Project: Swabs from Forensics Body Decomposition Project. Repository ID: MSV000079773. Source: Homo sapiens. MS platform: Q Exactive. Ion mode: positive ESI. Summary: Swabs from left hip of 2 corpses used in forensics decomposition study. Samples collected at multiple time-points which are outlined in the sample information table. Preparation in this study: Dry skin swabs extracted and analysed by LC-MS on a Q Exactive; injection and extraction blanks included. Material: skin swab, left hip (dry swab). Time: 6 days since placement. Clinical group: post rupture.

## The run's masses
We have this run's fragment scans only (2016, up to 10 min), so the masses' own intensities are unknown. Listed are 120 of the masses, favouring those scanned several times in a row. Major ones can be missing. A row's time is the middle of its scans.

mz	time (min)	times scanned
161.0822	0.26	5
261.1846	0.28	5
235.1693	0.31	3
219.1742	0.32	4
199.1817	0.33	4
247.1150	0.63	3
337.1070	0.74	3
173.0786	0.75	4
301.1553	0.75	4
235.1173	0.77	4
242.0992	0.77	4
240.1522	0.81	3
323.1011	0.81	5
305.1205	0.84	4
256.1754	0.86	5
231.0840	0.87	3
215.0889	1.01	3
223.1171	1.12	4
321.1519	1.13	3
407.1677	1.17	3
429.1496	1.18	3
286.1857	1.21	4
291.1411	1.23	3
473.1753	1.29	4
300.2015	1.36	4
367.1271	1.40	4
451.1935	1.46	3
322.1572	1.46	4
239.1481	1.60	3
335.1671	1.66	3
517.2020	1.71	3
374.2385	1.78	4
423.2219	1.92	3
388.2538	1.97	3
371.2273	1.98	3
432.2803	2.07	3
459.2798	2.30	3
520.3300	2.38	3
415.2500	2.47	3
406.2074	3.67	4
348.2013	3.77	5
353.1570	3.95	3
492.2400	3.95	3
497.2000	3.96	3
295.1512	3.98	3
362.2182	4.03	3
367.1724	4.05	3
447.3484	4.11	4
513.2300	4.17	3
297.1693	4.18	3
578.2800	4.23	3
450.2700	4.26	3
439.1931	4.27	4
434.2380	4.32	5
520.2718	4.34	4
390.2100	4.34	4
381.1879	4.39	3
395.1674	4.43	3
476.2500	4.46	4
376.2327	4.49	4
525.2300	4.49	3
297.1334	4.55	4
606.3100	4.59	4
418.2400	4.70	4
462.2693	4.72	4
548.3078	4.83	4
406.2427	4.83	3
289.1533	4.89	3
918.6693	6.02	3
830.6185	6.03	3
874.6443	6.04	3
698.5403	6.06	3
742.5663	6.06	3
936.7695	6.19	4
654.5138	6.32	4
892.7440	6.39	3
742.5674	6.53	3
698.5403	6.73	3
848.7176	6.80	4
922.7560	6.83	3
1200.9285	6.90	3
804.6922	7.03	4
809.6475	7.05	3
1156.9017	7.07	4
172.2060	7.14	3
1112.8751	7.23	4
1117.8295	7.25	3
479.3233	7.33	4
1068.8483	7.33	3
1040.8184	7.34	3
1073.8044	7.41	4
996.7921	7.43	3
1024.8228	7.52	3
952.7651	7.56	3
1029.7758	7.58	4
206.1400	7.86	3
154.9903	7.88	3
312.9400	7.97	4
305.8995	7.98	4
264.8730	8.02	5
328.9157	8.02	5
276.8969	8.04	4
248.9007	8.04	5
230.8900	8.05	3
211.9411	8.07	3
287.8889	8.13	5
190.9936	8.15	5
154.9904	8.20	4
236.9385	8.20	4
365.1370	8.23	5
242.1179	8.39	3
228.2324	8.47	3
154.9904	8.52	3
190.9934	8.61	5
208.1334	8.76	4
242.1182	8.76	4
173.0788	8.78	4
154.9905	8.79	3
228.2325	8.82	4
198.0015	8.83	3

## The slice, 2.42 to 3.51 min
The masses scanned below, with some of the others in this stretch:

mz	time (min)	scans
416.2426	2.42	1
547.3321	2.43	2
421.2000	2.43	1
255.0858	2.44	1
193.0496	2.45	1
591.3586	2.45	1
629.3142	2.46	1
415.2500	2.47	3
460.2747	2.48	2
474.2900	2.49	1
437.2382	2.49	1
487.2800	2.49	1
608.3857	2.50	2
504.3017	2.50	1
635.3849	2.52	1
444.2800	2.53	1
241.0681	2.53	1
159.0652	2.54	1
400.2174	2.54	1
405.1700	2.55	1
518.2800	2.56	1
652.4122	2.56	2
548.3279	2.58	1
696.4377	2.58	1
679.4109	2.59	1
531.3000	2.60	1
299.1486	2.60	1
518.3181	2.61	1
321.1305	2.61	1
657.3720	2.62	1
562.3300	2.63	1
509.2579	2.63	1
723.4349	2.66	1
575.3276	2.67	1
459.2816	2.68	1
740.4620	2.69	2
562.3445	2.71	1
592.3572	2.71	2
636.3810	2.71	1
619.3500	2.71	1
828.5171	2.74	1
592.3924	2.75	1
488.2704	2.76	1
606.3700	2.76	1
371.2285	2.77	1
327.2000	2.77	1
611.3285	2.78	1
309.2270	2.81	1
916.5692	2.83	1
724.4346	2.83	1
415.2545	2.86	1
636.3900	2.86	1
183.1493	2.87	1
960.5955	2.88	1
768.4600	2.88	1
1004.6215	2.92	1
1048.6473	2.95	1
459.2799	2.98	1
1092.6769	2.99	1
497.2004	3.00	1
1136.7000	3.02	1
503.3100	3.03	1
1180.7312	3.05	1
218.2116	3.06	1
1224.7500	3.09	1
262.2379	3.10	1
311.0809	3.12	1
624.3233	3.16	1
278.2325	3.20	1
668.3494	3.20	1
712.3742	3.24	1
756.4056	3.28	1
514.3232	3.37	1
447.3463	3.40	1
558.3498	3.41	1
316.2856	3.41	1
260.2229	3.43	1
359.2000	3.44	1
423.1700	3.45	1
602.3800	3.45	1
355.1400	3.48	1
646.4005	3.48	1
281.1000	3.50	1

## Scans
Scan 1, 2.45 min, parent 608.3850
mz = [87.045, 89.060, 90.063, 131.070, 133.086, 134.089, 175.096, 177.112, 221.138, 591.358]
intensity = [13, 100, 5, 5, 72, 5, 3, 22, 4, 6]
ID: Level 2: HO-PEG13-OH | C26H54O14 | [M+NH4]+ | OCCOCCOCCOCCOCCOCCOCCOCCOCCOCCOCCOCCOCCO.
Annotated peaks: 221.138 C10H21O5+ (*CCOCCOCCOCCOCCO); 89.060 C4H9O2+ (*CCOCCO); 87.045 C4H7O2+

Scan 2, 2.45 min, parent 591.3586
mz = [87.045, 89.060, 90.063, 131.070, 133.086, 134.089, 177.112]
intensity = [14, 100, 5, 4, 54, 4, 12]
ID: Comes out with scan 1, and the two masses fit one molecule, C26H54O14, as [M+NH4]+ there and [M+H]+ here. C26H54O14, seen as [M+H]+. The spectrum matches HO-PEG13-OH, OCCOCCOCCOCCOCCOCCOCCOCCOCCOCCOCCOCCOCCO (MSI level 2).
Annotated peaks: 131.070 C6H11O3+; 89.060 C4H9O2+ (*CCOCCO); 87.045 C4H7O2+

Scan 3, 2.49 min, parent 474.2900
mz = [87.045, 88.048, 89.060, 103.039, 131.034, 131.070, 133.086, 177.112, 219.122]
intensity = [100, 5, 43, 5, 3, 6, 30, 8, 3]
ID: C20H44NO11+; most likely C20H40O11 as [M+NH4]+. No structure assigned. Likely class: Organooxygen compounds.
Structure candidates for C20H40O11 [M+NH4]+, most likely first: CC(=O)OCCOCCOCCOCCOCCOCCOCCOCCOCCO (in silico) (0.23); something else (0.77)
Annotated peaks: 131.070 C6H11O3+; 103.039 C4H7O3+; 89.060 C4H9O2+; 87.045 C4H7O2+

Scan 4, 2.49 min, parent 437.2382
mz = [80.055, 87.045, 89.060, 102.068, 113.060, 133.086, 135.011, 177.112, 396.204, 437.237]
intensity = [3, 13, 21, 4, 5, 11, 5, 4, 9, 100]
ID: Tentatively Nonaethylene glycol, OCCOCCOCCOCCOCCOCCOCCOCCOCCO or a related isomer (C18H38O10, [M+Na]+).
Structure candidates for C18H38O10 [M+Na]+, most likely first: Nonaethylene glycol, OCCOCCOCCOCCOCCOCCOCCOCCOCCO (0.39); something else (0.61)
Annotated peaks: 437.237 C18H38NaO10+ (precursor); 113.060 C6H9O2+; 89.060 C4H9O2+; 87.045 C4H7O2+

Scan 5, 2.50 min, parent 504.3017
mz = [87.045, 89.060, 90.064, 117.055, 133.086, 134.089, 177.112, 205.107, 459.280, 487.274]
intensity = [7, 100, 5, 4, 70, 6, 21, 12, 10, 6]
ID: C21H46NO12+; most likely C21H42O12 as [M+NH4]+. No structure assigned.
Structure candidates for C21H42O12 [M+NH4]+, most likely first: O=C(O)CCOCCOCCOCCOCCOCCOCCOCCOCCOCCO (0.15); COC(=O)COCCOCCOCCOCCOCCOCCOCCOCCOCCO (0.07); something else (0.78)
Annotated peaks: 487.274 C21H43O12+ (NH3 lost); 459.280 C20H43O11+ (CH3NO lost); 205.107 C9H17O5+; 117.055 C5H9O3+; 89.060 C4H9O2+; 87.045 C4H7O2+

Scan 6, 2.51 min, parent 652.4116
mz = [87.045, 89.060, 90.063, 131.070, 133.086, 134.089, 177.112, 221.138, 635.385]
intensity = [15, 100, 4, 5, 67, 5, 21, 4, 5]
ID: Level 3: C28H58O15 | [M+NH4]+ | HO-PEG14-OH or isomer | C(CO)OCCOCCOCCOCCOCCOCCOCCOCCOCCOCCOCCOCCOCCO.
Annotated peaks: 635.385 C28H59O15+ (NH3 lost); 221.138 C10H21O5+; 131.070 C6H11O3+; 89.060 C4H9O2+; 87.045 C4H7O2+

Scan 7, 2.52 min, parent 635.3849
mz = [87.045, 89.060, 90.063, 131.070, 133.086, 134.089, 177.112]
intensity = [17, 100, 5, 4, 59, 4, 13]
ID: Elutes with scan 6, and together they fit one molecule, C28H58O15, as [M+NH4]+ there and [M+H]+ here. [M+H]+ of C28H58O15, probably HO-PEG14-OH, OCCOCCOCCOCCOCCOCCOCCOCCOCCOCCOCCOCCOCCOCCO. Likely class: Organooxygen compounds.
Structure candidates for C28H58O15 [M+H]+, most likely first: HO-PEG14-OH, OCCOCCOCCOCCOCCOCCOCCOCCOCCOCCOCCOCCOCCOCCO (0.83); something else (0.17)
Annotated peaks: 131.070 C6H11O3+; 89.060 C4H9O2+ (*CCOCCO); 87.045 C4H7O2+

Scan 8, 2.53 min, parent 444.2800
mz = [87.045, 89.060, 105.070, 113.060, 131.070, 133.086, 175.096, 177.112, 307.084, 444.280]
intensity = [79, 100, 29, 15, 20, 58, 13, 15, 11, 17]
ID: C19H42NO10+; most likely C19H38O10 as [M+NH4]+. No structure assigned.
Structure candidates for C19H38O10 [M+NH4]+, most likely first: COCCOCCOCCOCCOCCOCCOCCOCCC(=O)OC (0.14); OCCOCCOCCOCCOCCOCCOCCOCCOCC1CO1 (0.05); something else (0.81)
Annotated peaks: 444.280 C19H42NO10+ (precursor); 175.096 C8H15O4+; 131.070 C6H11O3+; 113.060 C6H9O2+; 105.070 C8H9+; 89.060 C4H9O2+; 87.045 C4H7O2+

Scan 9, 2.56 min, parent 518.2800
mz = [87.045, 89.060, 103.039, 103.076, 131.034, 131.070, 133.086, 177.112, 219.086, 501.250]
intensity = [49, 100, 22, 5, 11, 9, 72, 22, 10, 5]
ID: C21H44NO13+; most likely C21H40O13 as [M+NH4]+. No structure assigned.
Annotated peaks: 219.086 C9H15O6+; 131.070 C6H11O3+; 131.034 C5H7O4+; 103.076 C5H11O2+; 103.039 C4H7O3+; 89.060 C4H9O2+; 87.045 C4H7O2+

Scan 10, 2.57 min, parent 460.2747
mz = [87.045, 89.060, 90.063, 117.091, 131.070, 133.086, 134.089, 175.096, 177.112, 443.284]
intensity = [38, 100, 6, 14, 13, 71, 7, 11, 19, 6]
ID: C19H42NO11+; most likely C19H38O11 as [M+NH4]+. No structure assigned.
Structure candidates for C19H38O11 [M+NH4]+, most likely first: O=C(O)CCOCCOCCOCCOCCOCCOCCOCCOCCO (0.48); COC(=O)COCCOCCOCCOCCOCCOCCOCCOCCO (0.13); something else (0.39)
Annotated peaks: 175.096 C8H15O4+; 131.070 C6H11O3+; 117.091 C6H13O2+; 89.060 C4H9O2+; 87.045 C4H7O2+

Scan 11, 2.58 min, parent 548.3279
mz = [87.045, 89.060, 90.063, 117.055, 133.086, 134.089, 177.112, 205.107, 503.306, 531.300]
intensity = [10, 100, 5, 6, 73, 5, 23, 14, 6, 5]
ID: C23H50NO13+; most likely C23H46O13 as [M+NH4]+. No structure assigned. Likely class: Carboxylic acids and derivatives.
Structure candidates for C23H46O13 [M+NH4]+, most likely first: O=C(O)CCOCCOCCOCCOCCOCCOCCOCCOCCOCCOCCO (0.20); COC(=O)COCCOCCOCCOCCOCCOCCOCCOCCOCCOCCO (0.12); O=COCCOCCOCCOCCOCCOCCOCCOCCOCCOCCOCCO (in silico) (0.11); something else (0.57)
Annotated peaks: 531.300 C23H47O13+ (NH3 lost); 503.306 C22H47O12+ (CH3NO lost); 205.107 C9H17O5+; 117.055 C5H9O3+; 89.060 C4H9O2+; 87.045 C4H7O2+

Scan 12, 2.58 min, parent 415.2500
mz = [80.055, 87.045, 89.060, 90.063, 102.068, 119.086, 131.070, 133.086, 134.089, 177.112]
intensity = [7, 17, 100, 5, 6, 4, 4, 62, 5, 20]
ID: Formula C18H38O10, ion [M+H]+. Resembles Nonaethylene glycol (OCCOCCOCCOCCOCCOCCOCCOCCOCCO) but not peak for peak; possibly an isomer. Compound class: Organic oxygen compounds > Organooxygen compounds.
Annotated peaks: 131.070 C6H11O3+; 89.060 C4H9O2+; 87.045 C4H7O2+

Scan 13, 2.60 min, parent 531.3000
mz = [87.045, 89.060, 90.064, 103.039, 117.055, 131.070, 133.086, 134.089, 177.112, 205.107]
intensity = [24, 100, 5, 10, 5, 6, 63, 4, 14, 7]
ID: Comes out with scan 11, and together they fit one molecule, C23H46O13, as [M+NH4]+ there and [M+H]+ here. So this ion is probably C23H47O13+.
Annotated peaks: 205.107 C9H17O5+; 131.070 C6H11O3+; 117.055 C5H9O3+; 103.039 C4H7O3+; 89.060 C4H9O2+; 87.045 C4H7O2+

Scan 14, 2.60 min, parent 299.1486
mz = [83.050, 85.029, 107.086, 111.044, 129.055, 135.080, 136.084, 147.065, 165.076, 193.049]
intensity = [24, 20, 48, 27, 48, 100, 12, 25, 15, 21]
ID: C15H23O6+; most likely C15H22O6 as [M+H]+. No structure assigned.
Structure candidates for C15H22O6 [M+H]+, most likely first: Cc1ccc(C2OCC(O)C(C(O)C(O)CO)O2)cc1C (0.17); Cc1ccc(C2OC(CO)C(O)C(C(O)CO)O2)cc1C (0.08); Cc1ccc(C2OCC(O)C(C(O)C(O)CO)O2)c(C)c1 (0.06); something else (0.69)
Annotated peaks: 165.076 C6H13O5+ (C9H10O lost); 147.065 C6H11O4+ (C9H12O2 lost); 135.080 C9H11O+ (C6H12O5 lost); 129.055 C6H9O3+ (C9H14O3 lost); 111.044 C6H7O2+ (C9H16O4 lost); 107.086 C8H11+ (C7H12O6 lost); 85.029 C4H5O2+; 83.050 C5H7O+

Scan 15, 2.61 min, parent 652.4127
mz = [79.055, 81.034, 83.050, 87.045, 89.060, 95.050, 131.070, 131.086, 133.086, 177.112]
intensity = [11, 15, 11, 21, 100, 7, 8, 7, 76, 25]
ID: Appears at about the same time as scan 7, and together they fit one molecule, C28H58O15, as [M+H]+ there and [M+NH4]+ here. [M+NH4]+ of C28H58O15, probably HO-PEG14-OH, OCCOCCOCCOCCOCCOCCOCCOCCOCCOCCOCCOCCOCCOCCO. Likely class: Organooxygen compounds.
Structure candidates for C28H58O15 [M+NH4]+, most likely first: HO-PEG14-OH, OCCOCCOCCOCCOCCOCCOCCOCCOCCOCCOCCOCCOCCOCCO (0.80); something else (0.20)
Annotated peaks: 131.086 C10H11+; 131.070 C6H11O3+; 95.050 C6H7O+; 89.060 C4H9O2+ (*CCOCCO); 87.045 C4H7O2+; 83.050 C5H7O+; 81.034 C5H5O+; 79.055 C6H7+

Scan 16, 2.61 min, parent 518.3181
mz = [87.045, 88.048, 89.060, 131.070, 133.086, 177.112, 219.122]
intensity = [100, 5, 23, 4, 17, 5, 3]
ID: Level 3: related to the [M+NH4]+ ion of undecaethylene glycol, OCCOCCOCCOCCOCCOCCOCCOCCOCCOCCOCCO, with -H2 (-2.0157 Da). Ion C22H48NO12+, neutral C22H44O12. Suggests two fewer hydrogens (one more ring or double bond). The formula is firmer than the structure.
Annotated peaks: 219.122 C10H19O5+; 131.070 C6H11O3+; 89.060 C4H9O2+; 87.045 C4H7O2+

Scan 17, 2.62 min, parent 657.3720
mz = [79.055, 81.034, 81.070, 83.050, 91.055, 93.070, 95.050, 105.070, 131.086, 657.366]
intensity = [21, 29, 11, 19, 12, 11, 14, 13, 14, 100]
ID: Comes out with scan 6, and together they fit one molecule, C28H58O15, as [M+NH4]+ there and [M+Na]+ here. [M+Na]+ of C28H58O15, probably HO-PEG14-OH, OCCOCCOCCOCCOCCOCCOCCOCCOCCOCCOCCOCCOCCOCCO. This ion alone may not settle the call.
Annotated peaks: 657.366 C28H58NaO15+ (precursor); 131.086 C10H11+; 105.070 C8H9+; 95.050 C6H7O+; 93.070 C7H9+; 91.055 C7H7+; 83.050 C5H7O+; 81.070 C6H9+; 81.034 C5H5O+; 79.055 C6H7+

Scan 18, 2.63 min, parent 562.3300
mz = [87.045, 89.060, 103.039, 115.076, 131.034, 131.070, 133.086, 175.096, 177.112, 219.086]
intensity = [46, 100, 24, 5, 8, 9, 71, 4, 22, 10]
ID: Fragments with one fitting formula: 103.039 C4H7O3+, 89.060 C4H9O2+, 87.045 C4H7O2+. Often a marker: 89.060 (polyethylene glycol unit); isomers are possible. Formula: undetermined. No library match.

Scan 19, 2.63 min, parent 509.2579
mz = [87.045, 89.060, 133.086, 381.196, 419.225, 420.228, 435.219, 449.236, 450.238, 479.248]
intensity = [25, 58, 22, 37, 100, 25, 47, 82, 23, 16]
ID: C21H42NaO12+; most likely C21H42O12 as [M+Na]+. No structure assigned. This ion alone may not settle the call.
Annotated peaks: 479.248 C20H40NaO11+ (CH2O lost); 449.236 C19H38NaO10+ (C2H4O2 lost); 435.219 C18H36NaO10+ (C3H6O2 lost); 419.225 C18H36NaO9+ (C3H6O3 lost); 89.060 C4H9O2+; 87.045 C4H7O2+

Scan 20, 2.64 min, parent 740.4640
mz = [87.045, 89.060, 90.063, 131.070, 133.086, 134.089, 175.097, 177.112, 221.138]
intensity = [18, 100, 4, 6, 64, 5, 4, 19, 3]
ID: [M+NH4]+ of C32H66O17, probably HO-PEG16-OH, OCCOCCOCCOCCOCCOCCOCCOCCOCCOCCOCCOCCOCCOCCOCCOCCO.
Structure candidates for C32H66O17 [M+NH4]+, most likely first: HO-PEG16-OH, OCCOCCOCCOCCOCCOCCOCCOCCOCCOCCOCCOCCOCCOCCOCCOCCO (0.83); something else (0.17)
Annotated peaks: 131.070 C6H11O3+; 89.060 C4H9O2+ (*CCOCCO); 87.045 C4H7O2+

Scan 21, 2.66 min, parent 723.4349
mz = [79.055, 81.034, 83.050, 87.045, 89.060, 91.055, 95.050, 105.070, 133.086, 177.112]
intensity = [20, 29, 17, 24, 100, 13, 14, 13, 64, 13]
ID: Appears at about the same time as scan 20, and together they fit one molecule, C32H66O17, as [M+NH4]+ there and [M+H]+ here. [M+H]+ of C32H66O17, probably HO-PEG16-OH, OCCOCCOCCOCCOCCOCCOCCOCCOCCOCCOCCOCCOCCOCCOCCOCCO. Likely class: Organooxygen compounds. This scan alone may not settle the call.
Structure candidates for C32H66O17 [M+H]+, most likely first: HO-PEG16-OH, OCCOCCOCCOCCOCCOCCOCCOCCOCCOCCOCCOCCOCCOCCOCCOCCO (0.85); something else (0.15)
Annotated peaks: 105.070 C8H9+; 95.050 C6H7O+; 91.055 C7H7+; 89.060 C4H9O2+ (*CCOCCO); 87.045 C4H7O2+; 83.050 C5H7O+; 81.034 C5H5O+; 79.055 C6H7+

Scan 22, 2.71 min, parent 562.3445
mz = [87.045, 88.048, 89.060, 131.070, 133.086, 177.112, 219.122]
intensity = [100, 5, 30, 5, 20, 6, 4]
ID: C24H52NO13+; most likely C24H48O13 as [M+NH4]+. No structure assigned.
Structure candidates for C24H48O13 [M+NH4]+, most likely first: CC(=O)OCCOCCOCCOCCOCCOCCOCCOCCOCCOCCOCCO (in silico) (0.22); something else (0.78)
Annotated peaks: 131.070 C6H11O3+; 89.060 C4H9O2+; 87.045 C4H7O2+

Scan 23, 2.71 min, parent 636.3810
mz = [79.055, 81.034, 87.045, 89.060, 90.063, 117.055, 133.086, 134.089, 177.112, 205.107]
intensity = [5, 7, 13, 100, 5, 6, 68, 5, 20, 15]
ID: C27H58NO15+; most likely C27H54O15 as [M+NH4]+. No structure assigned.
Structure candidates for C27H54O15 [M+NH4]+, most likely first: O=C(O)CCOCCOCCOCCOCCOCCOCCOCCOCCOCCOCCOCCOCCO (0.18); COC(=O)COCCOCCOCCOCCOCCOCCOCCOCCOCCOCCOCCOCCO (0.13); O=COCCOCCOCCOCCOCCOCCOCCOCCOCCOCCOCCOCCOCCO (in silico) (0.05); something else (0.64)
Annotated peaks: 205.107 C9H17O5+; 117.055 C5H9O3+; 89.060 C4H9O2+; 87.045 C4H7O2+; 81.034 C5H5O+; 79.055 C6H7+

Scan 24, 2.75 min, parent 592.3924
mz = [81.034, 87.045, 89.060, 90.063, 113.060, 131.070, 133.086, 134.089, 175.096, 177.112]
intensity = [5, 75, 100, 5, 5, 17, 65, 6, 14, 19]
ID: C26H58NO13+; most likely C26H54O13 as [M+NH4]+. No structure assigned. Likely class: Organooxygen compounds.
Annotated peaks: 175.096 C8H15O4+; 131.070 C6H11O3+; 113.060 C6H9O2+; 89.060 C4H9O2+; 87.045 C4H7O2+; 81.034 C5H5O+

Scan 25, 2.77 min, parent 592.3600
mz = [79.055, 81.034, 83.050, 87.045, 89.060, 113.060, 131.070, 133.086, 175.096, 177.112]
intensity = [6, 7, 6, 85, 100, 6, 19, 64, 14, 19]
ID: Fragments with one fitting formula: 89.060 C4H9O2+, 87.045 C4H7O2+, 79.055 C6H7+. Often a marker: 89.060 (polyethylene glycol unit); isomers are possible. Formula candidates: C29H55NO9P+, score 0.21. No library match.

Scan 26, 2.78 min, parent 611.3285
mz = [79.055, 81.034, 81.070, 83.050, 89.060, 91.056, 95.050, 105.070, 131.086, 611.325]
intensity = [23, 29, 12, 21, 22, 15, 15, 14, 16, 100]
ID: C26H52NaO14+; most likely C26H52O14 as [M+Na]+. No structure assigned. This ion alone may not settle the call.
Annotated peaks: 611.325 C26H52NaO14+ (precursor); 131.086 C10H11+; 105.070 C8H9+; 95.050 C6H7O+; 91.056 C7H7+; 89.060 C4H9O2+; 83.050 C5H7O+; 81.070 C6H9+; 81.034 C5H5O+; 79.055 C6H7+

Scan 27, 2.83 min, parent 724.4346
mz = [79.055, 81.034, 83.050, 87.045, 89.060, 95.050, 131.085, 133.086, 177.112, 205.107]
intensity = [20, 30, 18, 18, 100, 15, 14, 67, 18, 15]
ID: C31H66NO17+; most likely C31H62O17 as [M+NH4]+. No structure assigned. This scan alone may not settle the call.
Structure candidates for C31H62O17 [M+NH4]+, most likely first: O=C(O)CCOCCOCCOCCOCCOCCOCCOCCOCCOCCOCCOCCOCCOCCOCCO (0.22); COC(=O)COCCOCCOCCOCCOCCOCCOCCOCCOCCOCCOCCOCCOCCOCCO (0.14); something else (0.64)
Annotated peaks: 205.107 C9H17O5+; 131.085 C10H11+; 95.050 C6H7O+; 89.060 C4H9O2+; 87.045 C4H7O2+; 83.050 C5H7O+; 81.034 C5H5O+; 79.055 C6H7+

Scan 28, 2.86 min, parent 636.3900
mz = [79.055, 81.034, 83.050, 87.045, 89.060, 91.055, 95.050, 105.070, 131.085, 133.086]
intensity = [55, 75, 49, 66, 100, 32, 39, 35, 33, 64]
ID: Fragments with one fitting formula: 131.085 C10H11+, 105.070 C8H9+, 91.055 C7H7+, 89.060 C4H9O2+, 87.045 C4H7O2+, 79.055 C6H7+. Often a marker: 91.055 (benzyl or tropylium), 89.060 (polyethylene glycol unit); isomers are possible. Formula: undetermined. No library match.

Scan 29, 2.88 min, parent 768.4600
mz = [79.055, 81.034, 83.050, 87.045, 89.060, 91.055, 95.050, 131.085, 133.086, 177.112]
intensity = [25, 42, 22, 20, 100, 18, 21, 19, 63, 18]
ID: C33H70NO18+; most likely C33H66O18 as [M+NH4]+. No structure assigned. This scan alone may not settle the call.
Structure candidates for C33H66O18 [M+NH4]+, most likely first: O=C(O)CCOCCOCCOCCOCCOCCOCCOCCOCCOCCOCCOCCOCCOCCOCCOCCO (0.11); COC(=O)COCCOCCOCCOCCOCCOCCOCCOCCOCCOCCOCCOCCOCCOCCOCCO (0.09); something else (0.80)
Annotated peaks: 131.085 C10H11+; 95.050 C6H7O+; 91.055 C7H7+; 89.060 C4H9O2+; 87.045 C4H7O2+; 83.050 C5H7O+; 81.034 C5H5O+; 79.055 C6H7+

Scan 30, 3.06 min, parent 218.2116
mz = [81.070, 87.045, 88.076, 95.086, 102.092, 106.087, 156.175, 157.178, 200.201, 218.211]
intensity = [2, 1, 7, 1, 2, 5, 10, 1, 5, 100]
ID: Tentatively 2-[2-hydroxyethyl(octyl)amino]ethanol, CCCCCCCCN(CCO)CCO (C12H27NO2, [M+H]+).
Structure candidates for C12H27NO2 [M+H]+, most likely first: 2-[2-hydroxyethyl(octyl)amino]ethanol, CCCCCCCCN(CCO)CCO (0.70); something else (0.30)
Annotated peaks: 218.211 C12H28NO2+ (precursor); 200.201 C12H26NO+ (H2O lost); 156.175 C10H22N+ (C2H6O2 lost); 106.087 C4H12NO2+ (C8H16 lost); 102.092 C5H12NO+ (C7H16O lost); 95.086 C7H11+; 88.076 C4H10NO+ (C8H18O lost); 87.045 C4H7O2+; 81.070 C6H9+

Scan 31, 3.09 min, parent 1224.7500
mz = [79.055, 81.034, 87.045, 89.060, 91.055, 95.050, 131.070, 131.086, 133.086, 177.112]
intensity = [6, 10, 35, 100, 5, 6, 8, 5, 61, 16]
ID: C54H114NO28+; most likely C54H110O28 as [M+NH4]+. No structure assigned.
Annotated peaks: 131.086 C10H11+; 131.070 C6H11O3+; 95.050 C6H7O+; 91.055 C7H7+; 89.060 C4H9O2+; 87.045 C4H7O2+; 81.034 C5H5O+; 79.055 C6H7+

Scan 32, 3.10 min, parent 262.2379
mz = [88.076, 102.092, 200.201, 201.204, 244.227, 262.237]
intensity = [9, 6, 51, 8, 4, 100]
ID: Tentatively 2-[2-(2-hydroxyethoxy)ethyl-octylamino]ethanol, CCCCCCCCN(CCO)CCOCCO (C14H31NO3, [M+H]+). Likely class: Organonitrogen compounds.
Structure candidates for C14H31NO3 [M+H]+, most likely first: 2-[2-(2-hydroxyethoxy)ethyl-octylamino]ethanol, CCCCCCCCN(CCO)CCOCCO (0.59); something else (0.41)
Annotated peaks: 262.237 C14H32NO3+ (precursor); 244.227 C14H30NO2+ (H2O lost); 200.201 C12H26NO+ (C2H6O2 lost); 102.092 C5H12NO+ (C9H20O2 lost); 88.076 C4H10NO+ (C10H22O2 lost)

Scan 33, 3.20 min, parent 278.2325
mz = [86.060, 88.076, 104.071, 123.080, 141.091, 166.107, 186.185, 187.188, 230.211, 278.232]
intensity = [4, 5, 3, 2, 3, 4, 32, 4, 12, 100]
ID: C14H32NO4+; most likely C14H31NO4 as [M+H]+. No structure assigned. Likely class: Organonitrogen compounds.
Structure candidates for C14H31NO4 [M+H]+, most likely first: CCCCCCCC[N+]([O-])(CCO)CCOCCO (in silico) (0.18); 3-[2,3-dihydroxypropyl(octyl)amino]propane-1,2-diol, CCCCCCCCN(CC(O)CO)CC(O)CO (0.04); something else (0.78)
Annotated peaks: 278.232 C14H32NO4+ (precursor); 230.211 C13H28NO2+ (CH4O2 lost); 186.185 C11H24NO+ (C3H8O3 lost); 166.107 C6H16NO4+ (C8H16 lost); 141.091 C8H13O2+; 123.080 C8H11O+; 104.071 C4H10NO2+ (C10H22O2 lost); 88.076 C4H10NO+ (C10H22O3 lost); 86.060 C4H8NO+

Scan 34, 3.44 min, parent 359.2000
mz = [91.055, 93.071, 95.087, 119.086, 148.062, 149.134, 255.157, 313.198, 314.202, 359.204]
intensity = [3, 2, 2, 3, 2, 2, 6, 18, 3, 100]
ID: Fragments with one fitting formula: 119.086 C9H11+, 95.087 C7H11+, 93.071 C7H9+, 91.055 C7H7+. Formula: undetermined. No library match.

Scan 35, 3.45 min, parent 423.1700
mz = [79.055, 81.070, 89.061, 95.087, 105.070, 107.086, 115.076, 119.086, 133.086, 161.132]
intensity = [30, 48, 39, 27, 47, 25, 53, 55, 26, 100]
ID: Fragments with one fitting formula: 119.086 C9H11+, 107.086 C8H11+, 105.070 C8H9+, 95.087 C7H11+, 89.061 C4H9O2+, 81.070 C6H9+, 79.055 C6H7+. Often a marker: 89.061 (polyethylene glycol unit); isomers are possible. Formula: undetermined. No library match.

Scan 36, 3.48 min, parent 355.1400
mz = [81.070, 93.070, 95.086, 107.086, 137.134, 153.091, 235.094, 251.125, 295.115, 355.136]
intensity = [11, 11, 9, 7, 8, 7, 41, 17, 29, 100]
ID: C15H24NaO8+; most likely C15H24O8 as [M+Na]+. No structure assigned.
Annotated peaks: 355.136 C15H24NaO8+ (precursor); 295.115 C13H20NaO6+ (C2H4O2 lost); 251.125 C12H20NaO4+ (C3H4O4 lost); 235.094 C11H16NaO4+ (C4H8O4 lost); 153.091 C9H13O2+; 107.086 C8H11+; 95.086 C7H11+; 93.070 C7H9+; 81.070 C6H9+

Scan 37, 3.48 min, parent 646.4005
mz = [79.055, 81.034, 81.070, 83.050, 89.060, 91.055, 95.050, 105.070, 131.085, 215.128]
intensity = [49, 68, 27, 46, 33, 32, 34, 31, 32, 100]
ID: C29H60NO14+; most likely C29H56O14 as [M+NH4]+. No structure assigned. This scan alone may not settle the call.
Structure candidates for C29H56O14 [M+NH4]+, most likely first: C#CCOCCOCCOCCOCCOCCOCCOCCOCCOCCOCCOCCOCCOCCO (0.12); O=C(O)CCCCCCCC(=O)OCCOCCOCCOCCOCCOCCOCCOCCOCCOCCO (in silico) (0.09); something else (0.79)
Annotated peaks: 215.128 C11H19O4+; 131.085 C10H11+; 105.070 C8H9+; 95.050 C6H7O+; 91.055 C7H7+; 89.060 C4H9O2+; 83.050 C5H7O+; 81.070 C6H9+; 81.034 C5H5O+; 79.055 C6H7+

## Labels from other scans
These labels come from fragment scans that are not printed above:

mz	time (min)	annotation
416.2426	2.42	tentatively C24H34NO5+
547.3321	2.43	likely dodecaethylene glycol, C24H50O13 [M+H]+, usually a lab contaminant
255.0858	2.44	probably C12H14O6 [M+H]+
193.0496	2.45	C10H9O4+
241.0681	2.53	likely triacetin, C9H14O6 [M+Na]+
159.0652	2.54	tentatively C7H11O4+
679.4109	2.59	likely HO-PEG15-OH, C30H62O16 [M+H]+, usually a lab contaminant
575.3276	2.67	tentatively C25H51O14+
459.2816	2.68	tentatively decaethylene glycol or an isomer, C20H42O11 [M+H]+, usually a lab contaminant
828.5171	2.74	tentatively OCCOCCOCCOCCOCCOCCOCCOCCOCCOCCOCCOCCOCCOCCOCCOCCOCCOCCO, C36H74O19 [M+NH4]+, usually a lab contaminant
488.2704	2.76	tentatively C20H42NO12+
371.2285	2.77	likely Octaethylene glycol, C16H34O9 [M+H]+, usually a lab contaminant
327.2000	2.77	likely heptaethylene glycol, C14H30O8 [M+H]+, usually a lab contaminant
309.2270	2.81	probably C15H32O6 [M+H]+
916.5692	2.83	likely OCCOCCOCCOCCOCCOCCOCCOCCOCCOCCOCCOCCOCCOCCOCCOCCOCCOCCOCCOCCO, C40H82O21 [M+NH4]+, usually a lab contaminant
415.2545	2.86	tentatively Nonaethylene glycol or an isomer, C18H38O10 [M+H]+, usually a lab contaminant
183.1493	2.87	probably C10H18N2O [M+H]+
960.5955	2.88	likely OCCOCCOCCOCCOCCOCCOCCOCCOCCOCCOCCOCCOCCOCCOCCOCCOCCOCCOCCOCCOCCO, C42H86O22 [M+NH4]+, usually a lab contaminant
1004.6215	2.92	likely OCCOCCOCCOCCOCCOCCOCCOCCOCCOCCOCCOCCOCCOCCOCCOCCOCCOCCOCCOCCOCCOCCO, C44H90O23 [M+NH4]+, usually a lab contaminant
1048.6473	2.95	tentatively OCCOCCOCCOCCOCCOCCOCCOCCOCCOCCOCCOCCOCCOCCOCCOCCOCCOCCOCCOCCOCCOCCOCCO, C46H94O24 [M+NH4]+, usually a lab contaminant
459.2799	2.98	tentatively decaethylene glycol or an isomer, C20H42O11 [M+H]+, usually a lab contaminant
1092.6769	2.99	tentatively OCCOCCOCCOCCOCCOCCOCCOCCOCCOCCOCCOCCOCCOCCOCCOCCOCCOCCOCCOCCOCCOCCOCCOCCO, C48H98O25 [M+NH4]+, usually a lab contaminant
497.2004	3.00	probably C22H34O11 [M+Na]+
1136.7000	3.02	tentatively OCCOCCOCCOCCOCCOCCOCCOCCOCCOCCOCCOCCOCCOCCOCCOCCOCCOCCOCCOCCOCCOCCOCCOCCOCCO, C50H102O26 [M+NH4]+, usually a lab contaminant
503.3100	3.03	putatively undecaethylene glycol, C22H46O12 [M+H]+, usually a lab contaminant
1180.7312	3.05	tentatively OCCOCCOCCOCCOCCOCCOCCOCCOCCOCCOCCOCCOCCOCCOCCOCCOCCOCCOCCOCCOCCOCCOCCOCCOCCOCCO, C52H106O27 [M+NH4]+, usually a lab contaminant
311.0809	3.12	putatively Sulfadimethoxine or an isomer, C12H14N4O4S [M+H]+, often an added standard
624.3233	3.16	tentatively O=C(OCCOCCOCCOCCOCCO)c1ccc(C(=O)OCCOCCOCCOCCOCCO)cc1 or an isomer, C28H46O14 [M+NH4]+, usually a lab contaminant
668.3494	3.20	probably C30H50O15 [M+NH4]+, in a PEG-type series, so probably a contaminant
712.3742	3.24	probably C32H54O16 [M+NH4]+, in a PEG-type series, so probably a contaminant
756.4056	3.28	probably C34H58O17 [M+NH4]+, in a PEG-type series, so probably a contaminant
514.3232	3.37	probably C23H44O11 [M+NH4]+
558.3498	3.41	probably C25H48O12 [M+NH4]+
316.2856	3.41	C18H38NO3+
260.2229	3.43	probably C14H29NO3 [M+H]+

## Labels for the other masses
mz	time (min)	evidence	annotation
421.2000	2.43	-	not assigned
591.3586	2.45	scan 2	putatively HO-PEG13-OH, C26H54O14 [M+H]+, usually a lab contaminant
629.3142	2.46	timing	probably [M+K]+ of the molecule that gives 591.3586 (putatively HO-PEG13-OH), usually a lab contaminant
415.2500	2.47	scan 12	tentatively Nonaethylene glycol or an isomer, C18H38O10 [M+H]+, usually a lab contaminant
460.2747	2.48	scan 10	probably C19H38O11 [M+NH4]+, in a PEG-type series, so probably a contaminant
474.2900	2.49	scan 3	probably C20H40O11 [M+NH4]+, in a PEG-type series, so probably a contaminant
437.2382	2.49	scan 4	tentatively Nonaethylene glycol or an isomer, C18H38O10 [M+Na]+, usually a lab contaminant
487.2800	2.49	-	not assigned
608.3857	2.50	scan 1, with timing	probably [M+NH4]+ of the molecule that gives 591.3586 (putatively HO-PEG13-OH), usually a lab contaminant
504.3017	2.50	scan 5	probably C21H42O12 [M+NH4]+, in a PEG-type series, so probably a contaminant
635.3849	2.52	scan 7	likely HO-PEG14-OH, C28H58O15 [M+H]+, usually a lab contaminant
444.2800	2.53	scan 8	probably C19H38O10 [M+NH4]+
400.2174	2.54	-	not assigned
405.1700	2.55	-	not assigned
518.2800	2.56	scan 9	probably C21H40O13 [M+NH4]+
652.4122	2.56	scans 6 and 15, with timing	probably [M+NH4]+ of the molecule that gives 635.3849 (likely HO-PEG14-OH), usually a lab contaminant
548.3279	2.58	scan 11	probably C23H46O13 [M+NH4]+, in a PEG-type series, so probably a contaminant
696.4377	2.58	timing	probably [M+NH4]+ of the molecule that gives 679.4109 (likely HO-PEG15-OH), usually a lab contaminant
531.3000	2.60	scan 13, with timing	probably [M+H]+ of the molecule that gives 548.3279 (C23H46O13), in a PEG-type series, so probably a contaminant
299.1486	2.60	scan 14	probably C15H22O6 [M+H]+
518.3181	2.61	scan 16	probably C22H44O12 [M+NH4]+, in a PEG-type series, so probably a contaminant
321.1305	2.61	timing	probably [M+Na]+ of the molecule that gives 299.1486 (C15H22O6)
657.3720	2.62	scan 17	likely HO-PEG14-OH, C28H58O15 [M+Na]+, usually a lab contaminant
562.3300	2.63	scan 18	not assigned
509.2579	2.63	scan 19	probably C21H42O12 [M+Na]+
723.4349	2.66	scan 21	likely HO-PEG16-OH, C32H66O17 [M+H]+, usually a lab contaminant
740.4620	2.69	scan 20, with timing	probably [M+NH4]+ of the molecule that gives 723.4349 (likely HO-PEG16-OH), usually a lab contaminant
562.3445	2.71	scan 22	probably C24H48O13 [M+NH4]+, in a PEG-type series, so probably a contaminant
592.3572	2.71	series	probably an ethoxylated polymer, one of a series 44.026 Da apart in neutral mass
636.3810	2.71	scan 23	probably C27H54O15 [M+NH4]+, in a PEG-type series, so probably a contaminant
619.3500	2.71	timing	probably [M+H]+ of the molecule that gives 636.3810 (C27H54O15), in a PEG-type series, so probably a contaminant
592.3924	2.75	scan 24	probably C26H54O13 [M+NH4]+
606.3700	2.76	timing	probably [M+NH4]+ of the molecule that gives 611.3285 (C26H52O14)
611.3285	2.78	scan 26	probably C26H52O14 [M+Na]+
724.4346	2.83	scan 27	probably C31H62O17 [M+NH4]+, in a PEG-type series, so probably a contaminant
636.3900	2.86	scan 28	not assigned
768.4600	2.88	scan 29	probably C33H66O18 [M+NH4]+, in a PEG-type series, so probably a contaminant
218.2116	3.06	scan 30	tentatively 2-[2-hydroxyethyl(octyl)amino]ethanol, C12H27NO2 [M+H]+, usually a lab contaminant
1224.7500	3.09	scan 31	probably C54H110O28 [M+NH4]+, in a PEG-type series, so probably a contaminant
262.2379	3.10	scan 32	tentatively 2-[2-(2-hydroxyethoxy)ethyl-octylamino]ethanol, C14H31NO3 [M+H]+, usually a lab contaminant
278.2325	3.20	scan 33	probably C14H31NO4 [M+H]+
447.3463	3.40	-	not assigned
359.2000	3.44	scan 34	not assigned
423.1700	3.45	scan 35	not assigned
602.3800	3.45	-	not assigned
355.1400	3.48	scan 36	probably C15H24O8 [M+Na]+
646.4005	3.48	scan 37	probably C29H56O14 [M+NH4]+
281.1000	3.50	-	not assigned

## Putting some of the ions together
- At 2.45 min, 3 masses probably come from one molecule, putatively HO-PEG13-OH (C26H54O14), usually a lab contaminant: 591.3586 [M+H]+, 608.3857 [M+NH4]+ and 629.3142 [M+K]+.
- At 2.52 min, 2 masses probably come from one molecule, likely HO-PEG14-OH (C28H58O15), usually a lab contaminant: 635.3849 [M+H]+ and 652.4122 [M+NH4]+.
- At 2.58 min, 2 masses probably come from one molecule, C23H46O13, in a PEG-type series, so probably a contaminant: 548.3279 [M+NH4]+ and 531.3000 [M+H]+.
- At 2.59 min, 2 masses probably come from one molecule, likely HO-PEG15-OH (C30H62O16), usually a lab contaminant: 679.4109 [M+H]+ and 696.4377 [M+NH4]+.
- At 2.60 min, 2 masses probably come from one molecule, C15H22O6: 299.1486 [M+H]+ and 321.1305 [M+Na]+.
- At 2.66 min, 2 masses probably come from one molecule, likely HO-PEG16-OH (C32H66O17), usually a lab contaminant: 723.4349 [M+H]+ and 740.4620 [M+NH4]+.
- At 2.71 min, 2 masses probably come from one molecule, C27H54O15, in a PEG-type series, so probably a contaminant: 636.3810 [M+NH4]+ and 619.3500 [M+H]+.
- At 2.78 min, 2 masses probably come from one molecule, C26H52O14: 611.3285 [M+Na]+ and 606.3700 [M+NH4]+.